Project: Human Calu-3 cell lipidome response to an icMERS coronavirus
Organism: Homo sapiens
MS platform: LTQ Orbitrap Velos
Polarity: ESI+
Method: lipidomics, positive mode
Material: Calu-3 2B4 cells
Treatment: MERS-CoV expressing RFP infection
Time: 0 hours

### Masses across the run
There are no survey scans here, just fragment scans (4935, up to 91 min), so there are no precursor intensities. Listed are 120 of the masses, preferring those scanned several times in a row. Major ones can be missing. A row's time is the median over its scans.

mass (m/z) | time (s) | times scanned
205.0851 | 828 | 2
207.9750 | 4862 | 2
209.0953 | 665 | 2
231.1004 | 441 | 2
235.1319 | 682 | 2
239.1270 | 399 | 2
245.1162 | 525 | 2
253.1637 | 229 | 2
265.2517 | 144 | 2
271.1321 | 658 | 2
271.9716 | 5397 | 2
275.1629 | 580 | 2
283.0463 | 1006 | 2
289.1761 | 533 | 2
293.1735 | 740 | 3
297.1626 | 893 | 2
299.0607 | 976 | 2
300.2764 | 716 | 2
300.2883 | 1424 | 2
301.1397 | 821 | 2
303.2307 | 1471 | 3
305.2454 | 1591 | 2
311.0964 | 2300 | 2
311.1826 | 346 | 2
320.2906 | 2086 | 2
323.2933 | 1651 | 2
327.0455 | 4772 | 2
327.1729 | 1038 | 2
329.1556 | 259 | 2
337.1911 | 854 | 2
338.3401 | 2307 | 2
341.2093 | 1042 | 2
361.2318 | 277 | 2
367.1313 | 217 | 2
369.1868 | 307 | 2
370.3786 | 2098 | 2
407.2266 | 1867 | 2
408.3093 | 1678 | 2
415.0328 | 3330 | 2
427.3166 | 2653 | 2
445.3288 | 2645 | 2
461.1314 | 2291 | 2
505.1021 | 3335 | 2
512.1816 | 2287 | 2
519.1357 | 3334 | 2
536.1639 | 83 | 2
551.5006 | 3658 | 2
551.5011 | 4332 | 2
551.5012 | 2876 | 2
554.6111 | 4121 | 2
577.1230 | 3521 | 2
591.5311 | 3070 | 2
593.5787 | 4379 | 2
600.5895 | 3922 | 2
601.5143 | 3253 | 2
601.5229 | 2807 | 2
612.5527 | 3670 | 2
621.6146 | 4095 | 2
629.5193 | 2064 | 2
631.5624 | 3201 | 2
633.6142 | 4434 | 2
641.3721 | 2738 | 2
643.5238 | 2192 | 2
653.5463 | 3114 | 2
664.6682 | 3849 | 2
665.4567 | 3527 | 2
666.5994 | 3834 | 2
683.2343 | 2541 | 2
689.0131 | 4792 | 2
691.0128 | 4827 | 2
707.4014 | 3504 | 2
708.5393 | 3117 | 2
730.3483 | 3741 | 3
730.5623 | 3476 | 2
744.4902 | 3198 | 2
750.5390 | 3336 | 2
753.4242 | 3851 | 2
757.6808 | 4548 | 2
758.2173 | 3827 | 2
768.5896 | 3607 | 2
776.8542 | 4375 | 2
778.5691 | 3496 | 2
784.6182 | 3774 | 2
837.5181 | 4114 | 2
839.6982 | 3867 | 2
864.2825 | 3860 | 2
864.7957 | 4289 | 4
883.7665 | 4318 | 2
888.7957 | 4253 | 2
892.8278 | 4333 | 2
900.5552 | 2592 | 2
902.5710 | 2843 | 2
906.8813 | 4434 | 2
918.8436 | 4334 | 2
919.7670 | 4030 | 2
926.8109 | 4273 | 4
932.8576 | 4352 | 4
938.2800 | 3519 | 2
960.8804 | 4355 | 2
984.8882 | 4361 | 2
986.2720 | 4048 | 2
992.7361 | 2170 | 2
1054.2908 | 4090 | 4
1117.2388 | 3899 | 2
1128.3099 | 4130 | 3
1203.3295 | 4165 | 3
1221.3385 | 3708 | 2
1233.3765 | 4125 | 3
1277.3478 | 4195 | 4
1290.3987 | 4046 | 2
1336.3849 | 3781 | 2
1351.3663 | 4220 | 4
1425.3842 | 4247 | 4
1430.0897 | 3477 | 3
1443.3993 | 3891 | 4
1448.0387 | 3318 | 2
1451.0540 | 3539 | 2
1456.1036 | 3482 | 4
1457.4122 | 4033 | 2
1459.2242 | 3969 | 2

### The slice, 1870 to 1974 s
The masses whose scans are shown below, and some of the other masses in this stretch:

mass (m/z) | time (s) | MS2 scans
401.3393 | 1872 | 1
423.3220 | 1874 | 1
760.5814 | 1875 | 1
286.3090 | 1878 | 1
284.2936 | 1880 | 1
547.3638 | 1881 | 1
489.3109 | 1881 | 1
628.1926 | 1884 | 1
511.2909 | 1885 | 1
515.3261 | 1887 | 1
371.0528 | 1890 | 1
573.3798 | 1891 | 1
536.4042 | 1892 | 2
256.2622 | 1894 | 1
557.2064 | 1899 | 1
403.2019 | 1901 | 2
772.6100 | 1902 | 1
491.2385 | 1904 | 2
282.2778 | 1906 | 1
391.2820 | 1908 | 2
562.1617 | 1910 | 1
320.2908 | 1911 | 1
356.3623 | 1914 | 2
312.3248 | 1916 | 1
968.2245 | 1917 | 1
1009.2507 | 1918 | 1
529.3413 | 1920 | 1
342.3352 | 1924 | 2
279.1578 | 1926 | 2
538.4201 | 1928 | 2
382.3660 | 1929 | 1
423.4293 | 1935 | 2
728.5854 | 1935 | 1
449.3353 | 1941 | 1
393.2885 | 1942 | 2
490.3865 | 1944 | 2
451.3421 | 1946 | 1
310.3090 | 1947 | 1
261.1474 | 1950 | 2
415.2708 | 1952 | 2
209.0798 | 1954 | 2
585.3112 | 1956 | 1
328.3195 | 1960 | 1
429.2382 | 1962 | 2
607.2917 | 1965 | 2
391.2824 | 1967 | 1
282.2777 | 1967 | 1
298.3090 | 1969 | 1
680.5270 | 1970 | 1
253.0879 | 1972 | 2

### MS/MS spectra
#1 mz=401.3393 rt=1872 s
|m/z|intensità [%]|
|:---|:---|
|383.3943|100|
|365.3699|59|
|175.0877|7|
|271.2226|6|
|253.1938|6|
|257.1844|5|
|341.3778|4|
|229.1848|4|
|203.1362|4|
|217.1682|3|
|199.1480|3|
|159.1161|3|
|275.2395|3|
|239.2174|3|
Tentative composition C27H45O2+. Much of the strong signal is not assigned to this ion.

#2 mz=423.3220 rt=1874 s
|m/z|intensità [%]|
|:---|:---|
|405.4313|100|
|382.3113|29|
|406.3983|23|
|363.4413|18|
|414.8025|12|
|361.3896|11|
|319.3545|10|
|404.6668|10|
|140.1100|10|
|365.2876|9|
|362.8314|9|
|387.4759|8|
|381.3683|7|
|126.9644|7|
Tentative composition C27H44NaO2+. Another ion of the same compound would help confirm this. Much of the strong signal is not assigned to this ion.

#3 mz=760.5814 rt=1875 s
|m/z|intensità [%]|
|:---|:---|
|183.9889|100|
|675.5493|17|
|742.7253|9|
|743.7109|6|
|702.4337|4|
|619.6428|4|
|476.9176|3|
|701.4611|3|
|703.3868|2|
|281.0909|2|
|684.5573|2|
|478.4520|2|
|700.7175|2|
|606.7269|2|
Tentative composition C42H83NO8P+. A better scan would help confirm this.

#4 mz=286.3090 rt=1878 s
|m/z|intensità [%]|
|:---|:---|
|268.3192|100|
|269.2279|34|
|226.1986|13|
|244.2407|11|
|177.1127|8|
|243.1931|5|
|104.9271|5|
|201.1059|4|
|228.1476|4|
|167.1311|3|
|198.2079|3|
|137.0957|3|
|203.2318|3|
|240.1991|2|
Tentative composition C18H40NO+. Much of the strong signal is not assigned to this ion.

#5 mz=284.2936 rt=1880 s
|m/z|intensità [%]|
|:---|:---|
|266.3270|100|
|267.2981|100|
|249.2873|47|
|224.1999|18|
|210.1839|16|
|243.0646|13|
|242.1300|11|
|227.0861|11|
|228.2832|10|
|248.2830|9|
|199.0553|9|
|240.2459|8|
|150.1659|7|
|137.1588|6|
Tentative composition C18H38NO+. Much of the strong signal is not assigned to this ion.

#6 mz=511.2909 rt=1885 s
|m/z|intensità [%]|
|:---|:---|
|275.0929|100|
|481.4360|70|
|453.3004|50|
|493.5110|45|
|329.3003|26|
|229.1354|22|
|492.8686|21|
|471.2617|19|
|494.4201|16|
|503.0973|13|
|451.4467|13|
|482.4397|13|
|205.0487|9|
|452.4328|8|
Tentative composition C29H45NaO4P+. Another ion of the same compound would help confirm this.

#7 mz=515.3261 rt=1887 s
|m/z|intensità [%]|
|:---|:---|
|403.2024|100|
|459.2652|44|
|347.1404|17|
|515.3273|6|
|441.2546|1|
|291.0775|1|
Likely formula C31H47O4P ([M+H]+, ion C31H48O4P+). (p = 0.85).
Peaks: m/z 515.3273 C31H48O4P+ precursor; m/z 459.2652 C27H40O4P+ loss of C4H8; m/z 403.2024 C23H32O4P+; m/z 347.1404 C19H24O4P+

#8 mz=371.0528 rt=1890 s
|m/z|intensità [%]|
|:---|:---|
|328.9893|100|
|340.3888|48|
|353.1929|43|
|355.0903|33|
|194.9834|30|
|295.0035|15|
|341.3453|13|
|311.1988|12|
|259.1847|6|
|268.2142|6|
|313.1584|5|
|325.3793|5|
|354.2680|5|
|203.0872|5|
Reads as metal adduct ion. A better scan would help confirm this. (p = 0.76)

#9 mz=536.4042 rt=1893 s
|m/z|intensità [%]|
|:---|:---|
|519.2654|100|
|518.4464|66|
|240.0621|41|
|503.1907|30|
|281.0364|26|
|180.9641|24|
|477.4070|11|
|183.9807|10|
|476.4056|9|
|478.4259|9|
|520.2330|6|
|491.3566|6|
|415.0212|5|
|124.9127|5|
The ion is C28H59NO6P+. A better scan would help confirm this.

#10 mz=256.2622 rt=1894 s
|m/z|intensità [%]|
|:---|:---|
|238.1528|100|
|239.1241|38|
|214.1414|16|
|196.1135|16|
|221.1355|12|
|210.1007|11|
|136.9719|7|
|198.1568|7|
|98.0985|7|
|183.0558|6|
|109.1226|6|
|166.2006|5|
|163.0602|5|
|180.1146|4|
Tentative composition C16H34NO+. Much of the strong signal is not assigned to this ion.

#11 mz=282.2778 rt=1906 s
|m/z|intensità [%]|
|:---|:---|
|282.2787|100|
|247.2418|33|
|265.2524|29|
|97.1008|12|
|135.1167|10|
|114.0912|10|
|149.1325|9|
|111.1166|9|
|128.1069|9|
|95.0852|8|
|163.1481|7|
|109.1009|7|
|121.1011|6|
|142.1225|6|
A weak lead: FA 18:1 amide, C18H35NO, [M+H]+. (p = 0.61).
Peaks: m/z 282.2787 C18H36NO+ precursor; m/z 265.2524 C18H33O+ loss of NH3; m/z 247.2418 C18H31+ loss of H2O + NH3; m/z 149.1325 C11H17+; m/z 142.1225 C8H16NO+; m/z 135.1167 C10H15+; m/z 128.1069 C7H14NO+; m/z 121.1011 C9H13+; m/z 114.0912 C6H12NO+; m/z 111.1166 C8H15+; m/z 109.1009 C8H13+; m/z 97.1008 C7H13+; m/z 95.0852 C7H11+

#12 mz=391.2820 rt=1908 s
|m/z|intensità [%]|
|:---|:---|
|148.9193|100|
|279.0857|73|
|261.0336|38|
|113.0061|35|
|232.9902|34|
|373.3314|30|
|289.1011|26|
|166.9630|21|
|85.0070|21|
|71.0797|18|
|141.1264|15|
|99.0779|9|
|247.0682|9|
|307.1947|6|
Tentative composition C24H39O4+. Much of the strong signal is not assigned to this ion.

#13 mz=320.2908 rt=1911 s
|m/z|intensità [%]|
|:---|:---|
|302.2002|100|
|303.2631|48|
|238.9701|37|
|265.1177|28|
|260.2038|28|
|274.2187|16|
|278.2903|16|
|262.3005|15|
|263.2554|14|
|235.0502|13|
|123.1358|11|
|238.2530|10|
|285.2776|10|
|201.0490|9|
Tentative composition C19H39NNaO+. Another ion of the same compound would help confirm this. Much of the strong signal is not assigned to this ion.

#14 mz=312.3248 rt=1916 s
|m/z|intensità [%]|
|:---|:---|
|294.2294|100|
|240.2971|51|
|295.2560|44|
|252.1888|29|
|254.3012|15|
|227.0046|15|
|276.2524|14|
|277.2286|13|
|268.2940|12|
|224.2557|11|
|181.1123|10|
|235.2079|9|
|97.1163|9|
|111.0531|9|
Tentative composition C20H42NO+. A better scan would help confirm this.

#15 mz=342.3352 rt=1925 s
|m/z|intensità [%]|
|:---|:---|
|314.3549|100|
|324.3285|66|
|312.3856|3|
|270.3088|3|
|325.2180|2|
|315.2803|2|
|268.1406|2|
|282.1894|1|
Tentative composition C21H44NO2+. Much of the strong signal is not assigned to this ion.

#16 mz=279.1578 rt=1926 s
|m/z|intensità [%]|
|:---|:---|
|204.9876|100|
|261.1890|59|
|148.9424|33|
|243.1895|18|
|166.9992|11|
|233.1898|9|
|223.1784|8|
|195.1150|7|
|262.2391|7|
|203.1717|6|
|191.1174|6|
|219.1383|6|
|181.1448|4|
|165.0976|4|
The ion is C16H23O4+. A better scan would help confirm this. Much of the strong signal is not assigned to this ion.

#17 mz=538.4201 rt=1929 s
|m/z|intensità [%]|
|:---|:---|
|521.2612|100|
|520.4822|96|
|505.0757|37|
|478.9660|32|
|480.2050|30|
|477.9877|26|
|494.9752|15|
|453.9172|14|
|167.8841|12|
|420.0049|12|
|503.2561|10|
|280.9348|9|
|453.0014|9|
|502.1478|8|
The ion is C28H61NO6P+. A better scan would help confirm this. Much of the strong signal is not assigned to this ion.

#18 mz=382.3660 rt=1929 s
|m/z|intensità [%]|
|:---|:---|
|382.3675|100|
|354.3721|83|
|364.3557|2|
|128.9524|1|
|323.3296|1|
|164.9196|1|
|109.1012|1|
Likely formula C24H47NO2 ([M+H]+, ion C24H48NO2+). (p = 0.72).
Peaks: m/z 382.3675 C24H48NO2+ precursor; m/z 354.3721 C23H48NO+ loss of CO

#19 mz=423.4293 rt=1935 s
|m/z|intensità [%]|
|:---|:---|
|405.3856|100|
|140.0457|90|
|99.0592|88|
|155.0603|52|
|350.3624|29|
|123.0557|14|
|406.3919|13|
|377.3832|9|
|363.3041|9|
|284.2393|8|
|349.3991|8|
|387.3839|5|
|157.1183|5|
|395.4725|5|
Tentative composition C27H55N2O+. A better scan would help confirm this. Much of the strong signal is not assigned to this ion.

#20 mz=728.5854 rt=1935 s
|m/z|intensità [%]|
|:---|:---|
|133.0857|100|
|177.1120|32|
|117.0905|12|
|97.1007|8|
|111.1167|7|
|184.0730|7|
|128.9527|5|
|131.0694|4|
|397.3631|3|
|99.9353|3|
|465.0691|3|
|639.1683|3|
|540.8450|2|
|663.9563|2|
Tentatively CCCCCCCCCCCCCCCCCCOCCOCCOCCOCCOCCOCCOCCOCCOCCOCCO or a related isomer (C38H78O11, [M+NH4]+). (p = 0.62). Class: Organooxygen compounds.
Peaks: m/z 131.0694 C6H11O3+; m/z 117.0905 C6H13O2+; m/z 111.1167 C8H15+; m/z 97.1007 C7H13+

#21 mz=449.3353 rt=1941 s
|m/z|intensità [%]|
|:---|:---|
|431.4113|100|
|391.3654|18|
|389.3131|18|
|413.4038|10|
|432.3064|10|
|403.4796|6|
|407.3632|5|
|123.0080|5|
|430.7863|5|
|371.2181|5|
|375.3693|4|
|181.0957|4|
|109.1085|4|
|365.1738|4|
Tentative composition C26H45N2O4+. A better scan would help confirm this. Much of the strong signal is not assigned to this ion.

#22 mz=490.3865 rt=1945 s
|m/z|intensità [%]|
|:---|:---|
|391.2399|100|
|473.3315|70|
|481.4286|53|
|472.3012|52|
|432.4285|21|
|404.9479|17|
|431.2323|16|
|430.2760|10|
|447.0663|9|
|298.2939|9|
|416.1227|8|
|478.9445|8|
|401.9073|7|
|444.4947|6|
Tentative composition C30H52NO4+. Much of the strong signal is not assigned to this ion.

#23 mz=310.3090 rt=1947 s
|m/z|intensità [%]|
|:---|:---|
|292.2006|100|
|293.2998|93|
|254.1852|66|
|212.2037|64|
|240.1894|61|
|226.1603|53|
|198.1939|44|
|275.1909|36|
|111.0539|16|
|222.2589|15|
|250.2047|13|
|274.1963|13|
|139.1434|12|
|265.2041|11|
Tentative composition C20H40NO+. Much of the strong signal is not assigned to this ion.

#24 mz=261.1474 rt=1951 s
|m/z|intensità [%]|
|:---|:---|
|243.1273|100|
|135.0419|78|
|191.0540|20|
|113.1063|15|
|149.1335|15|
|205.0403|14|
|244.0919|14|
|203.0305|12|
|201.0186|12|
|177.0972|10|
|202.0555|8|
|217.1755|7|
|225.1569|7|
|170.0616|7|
Tentative composition C16H21O3+. A better scan would help confirm this. Much of the strong signal is not assigned to this ion.

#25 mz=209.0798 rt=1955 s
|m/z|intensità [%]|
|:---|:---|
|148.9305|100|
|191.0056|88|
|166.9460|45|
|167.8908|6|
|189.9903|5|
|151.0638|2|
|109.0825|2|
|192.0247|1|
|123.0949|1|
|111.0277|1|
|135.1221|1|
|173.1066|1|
Tentative composition C11H13O4+. A better scan would help confirm this. Much of the strong signal is not assigned to this ion.

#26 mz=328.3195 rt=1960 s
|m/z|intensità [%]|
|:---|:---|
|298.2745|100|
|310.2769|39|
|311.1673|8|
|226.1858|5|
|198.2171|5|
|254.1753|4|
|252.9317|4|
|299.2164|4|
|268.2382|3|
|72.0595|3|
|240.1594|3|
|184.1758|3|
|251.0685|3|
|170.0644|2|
Tentative composition C20H42NO2+. A better scan would help confirm this. (p = 0.83).
Peaks: m/z 298.2745 C18H36NO2+ loss of C2H6

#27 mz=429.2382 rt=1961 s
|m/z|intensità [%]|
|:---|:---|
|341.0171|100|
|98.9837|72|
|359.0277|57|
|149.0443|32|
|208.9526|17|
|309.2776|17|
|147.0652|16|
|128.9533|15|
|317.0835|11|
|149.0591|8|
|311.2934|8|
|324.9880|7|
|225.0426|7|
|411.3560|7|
Reads as siloxane background ion. (p = 0.95)

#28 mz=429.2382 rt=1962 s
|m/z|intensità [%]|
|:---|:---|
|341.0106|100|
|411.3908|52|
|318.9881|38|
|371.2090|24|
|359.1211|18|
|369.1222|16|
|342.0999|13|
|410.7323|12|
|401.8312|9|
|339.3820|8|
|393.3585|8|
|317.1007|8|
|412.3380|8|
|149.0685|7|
Reads as siloxane background ion. A better scan would help confirm this. (p = 0.93)

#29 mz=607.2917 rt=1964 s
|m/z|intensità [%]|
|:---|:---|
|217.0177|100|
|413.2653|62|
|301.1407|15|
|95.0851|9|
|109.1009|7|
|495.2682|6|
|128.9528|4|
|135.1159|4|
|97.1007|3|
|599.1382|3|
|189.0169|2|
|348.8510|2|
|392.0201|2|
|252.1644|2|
Low-mass fragments fit 109.1009 C8H13+, 95.0851 C7H11+. No confident formula. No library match.

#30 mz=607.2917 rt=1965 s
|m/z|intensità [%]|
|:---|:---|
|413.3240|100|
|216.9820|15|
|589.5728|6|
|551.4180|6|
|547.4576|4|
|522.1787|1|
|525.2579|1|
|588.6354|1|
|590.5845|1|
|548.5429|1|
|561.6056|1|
Ranked ion formulas (unconfirmed): C28H47O14+, score 0.45. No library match.

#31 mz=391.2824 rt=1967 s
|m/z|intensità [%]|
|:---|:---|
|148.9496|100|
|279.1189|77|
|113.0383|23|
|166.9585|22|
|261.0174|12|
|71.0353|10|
Tentative composition C24H39O4+. Another ion of the same compound would help confirm this. Much of the strong signal is not assigned to this ion.

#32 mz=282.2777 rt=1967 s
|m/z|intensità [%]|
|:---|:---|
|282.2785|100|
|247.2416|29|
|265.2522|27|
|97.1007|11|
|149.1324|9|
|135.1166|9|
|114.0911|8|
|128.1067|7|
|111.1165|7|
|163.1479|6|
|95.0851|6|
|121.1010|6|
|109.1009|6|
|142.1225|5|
A weak lead: FA 18:1 amide, C18H35NO, [M+H]+. (p = 0.61).
Peaks: m/z 282.2785 C18H36NO+ precursor; m/z 265.2522 C18H33O+ loss of NH3; m/z 247.2416 C18H31+ loss of H2O + NH3; m/z 149.1324 C11H17+; m/z 142.1225 C8H16NO+; m/z 135.1166 C10H15+; m/z 128.1067 C7H14NO+; m/z 121.1010 C9H13+; m/z 114.0911 C6H12NO+; m/z 111.1165 C8H15+; m/z 109.1009 C8H13+; m/z 97.1007 C7H13+; m/z 95.0851 C7H11+

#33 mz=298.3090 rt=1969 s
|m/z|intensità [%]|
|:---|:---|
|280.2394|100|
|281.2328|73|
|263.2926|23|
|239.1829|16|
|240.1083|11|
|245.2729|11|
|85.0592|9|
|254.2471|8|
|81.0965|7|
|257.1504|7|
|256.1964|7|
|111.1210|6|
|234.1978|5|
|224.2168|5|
Tentative composition C19H40NO+.

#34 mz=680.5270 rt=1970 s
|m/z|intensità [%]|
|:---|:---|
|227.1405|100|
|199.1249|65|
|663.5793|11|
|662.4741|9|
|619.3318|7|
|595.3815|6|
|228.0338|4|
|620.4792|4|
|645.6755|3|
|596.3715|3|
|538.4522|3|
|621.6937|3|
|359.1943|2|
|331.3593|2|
The ion is C36H74NO10+. A better scan would help confirm this. Much of the strong signal is not assigned to this ion.

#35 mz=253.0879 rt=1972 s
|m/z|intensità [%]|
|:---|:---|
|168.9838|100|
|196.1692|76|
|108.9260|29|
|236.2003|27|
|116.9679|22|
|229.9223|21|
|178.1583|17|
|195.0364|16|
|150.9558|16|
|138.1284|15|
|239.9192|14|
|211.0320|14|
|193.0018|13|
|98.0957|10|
No confident formula. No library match.

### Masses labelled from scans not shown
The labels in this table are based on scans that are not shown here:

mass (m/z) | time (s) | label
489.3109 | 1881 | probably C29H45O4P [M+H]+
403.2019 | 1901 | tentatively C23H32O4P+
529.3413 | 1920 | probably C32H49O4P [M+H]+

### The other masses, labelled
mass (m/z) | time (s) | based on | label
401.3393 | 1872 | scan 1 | tentatively C27H45O2+ (the spectrum may be mixed)
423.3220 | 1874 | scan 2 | tentatively C27H44NaO2+ (the spectrum may be mixed)
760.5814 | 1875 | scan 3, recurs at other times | tentatively C42H83NO8P+ (perhaps background, or a peak's tail)
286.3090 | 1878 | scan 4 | tentatively C18H40NO+ (the spectrum may be mixed)
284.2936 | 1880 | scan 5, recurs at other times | tentatively C18H38NO+ (the spectrum may be mixed) (perhaps background, or a peak's tail)
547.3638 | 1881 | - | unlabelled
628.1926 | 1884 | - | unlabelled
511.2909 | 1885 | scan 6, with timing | probably [M+Na]+ of the molecule that gives 489.3109 (C29H45O4P)
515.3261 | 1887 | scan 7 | probably C31H47O4P [M+H]+
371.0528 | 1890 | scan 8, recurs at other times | probably a metal adduct ion (perhaps background, or a peak's tail)
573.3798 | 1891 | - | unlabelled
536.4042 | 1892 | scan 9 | probably C28H59NO6P+
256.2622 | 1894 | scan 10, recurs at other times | tentatively C16H34NO+ (the spectrum may be mixed) (perhaps background, or a peak's tail)
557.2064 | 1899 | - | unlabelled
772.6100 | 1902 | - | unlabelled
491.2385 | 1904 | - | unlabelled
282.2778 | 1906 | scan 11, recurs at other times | tentatively FA 18:1 amide, C18H35NO [M+H]+, usually a lab contaminant (perhaps background, or a peak's tail)
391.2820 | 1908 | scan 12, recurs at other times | tentatively C24H39O4+ (the spectrum may be mixed) (perhaps background, or a peak's tail)
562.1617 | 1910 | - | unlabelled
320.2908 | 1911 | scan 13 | tentatively C19H39NNaO+ (the spectrum may be mixed)
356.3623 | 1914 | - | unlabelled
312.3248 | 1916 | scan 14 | tentatively C20H42NO+
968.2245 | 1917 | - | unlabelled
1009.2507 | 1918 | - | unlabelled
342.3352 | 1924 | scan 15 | tentatively C21H44NO2+ (the spectrum may be mixed)
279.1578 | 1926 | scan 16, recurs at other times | probably C16H23O4+ (the spectrum may be mixed) (perhaps background, or a peak's tail)
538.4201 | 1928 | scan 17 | probably C28H61NO6P+ (the spectrum may be mixed)
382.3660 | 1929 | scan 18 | probably C24H47NO2 [M+H]+
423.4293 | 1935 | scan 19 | tentatively C27H55N2O+ (the spectrum may be mixed)
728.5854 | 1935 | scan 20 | tentatively CCCCCCCCCCCCCCCCCCOCCOCCOCCOCCOCCOCCOCCOCCOCCOCCO or an isomer, C38H78O11 [M+NH4]+, usually a lab contaminant
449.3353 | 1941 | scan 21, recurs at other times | tentatively C26H45N2O4+ (the spectrum may be mixed) (perhaps background, or a peak's tail)
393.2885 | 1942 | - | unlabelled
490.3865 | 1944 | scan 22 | tentatively C30H52NO4+ (the spectrum may be mixed)
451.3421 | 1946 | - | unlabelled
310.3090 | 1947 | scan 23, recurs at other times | tentatively C20H40NO+ (the spectrum may be mixed) (perhaps background, or a peak's tail)
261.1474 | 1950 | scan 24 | tentatively C16H21O3+ (the spectrum may be mixed)
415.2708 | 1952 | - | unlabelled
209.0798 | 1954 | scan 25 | tentatively C11H13O4+ (the spectrum may be mixed)
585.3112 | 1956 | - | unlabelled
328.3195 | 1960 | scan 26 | tentatively C20H42NO2+
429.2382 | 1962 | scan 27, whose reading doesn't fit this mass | unlabelled
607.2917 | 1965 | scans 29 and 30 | unlabelled
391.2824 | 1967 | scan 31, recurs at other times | tentatively C24H39O4+ (the spectrum may be mixed) (perhaps background, or a peak's tail)
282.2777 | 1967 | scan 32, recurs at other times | tentatively FA 18:1 amide, C18H35NO [M+H]+, usually a lab contaminant (perhaps background, or a peak's tail)
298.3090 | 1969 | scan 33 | tentatively C19H40NO+
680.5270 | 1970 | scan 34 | probably C36H74NO10+ (the spectrum may be mixed)
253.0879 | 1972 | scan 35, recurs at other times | unlabelled (perhaps background, or a peak's tail)

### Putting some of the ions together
- At 1881 s, 2 masses probably come from one molecule, C29H45O4P: 489.3109 [M+H]+ and 511.2909 [M+Na]+.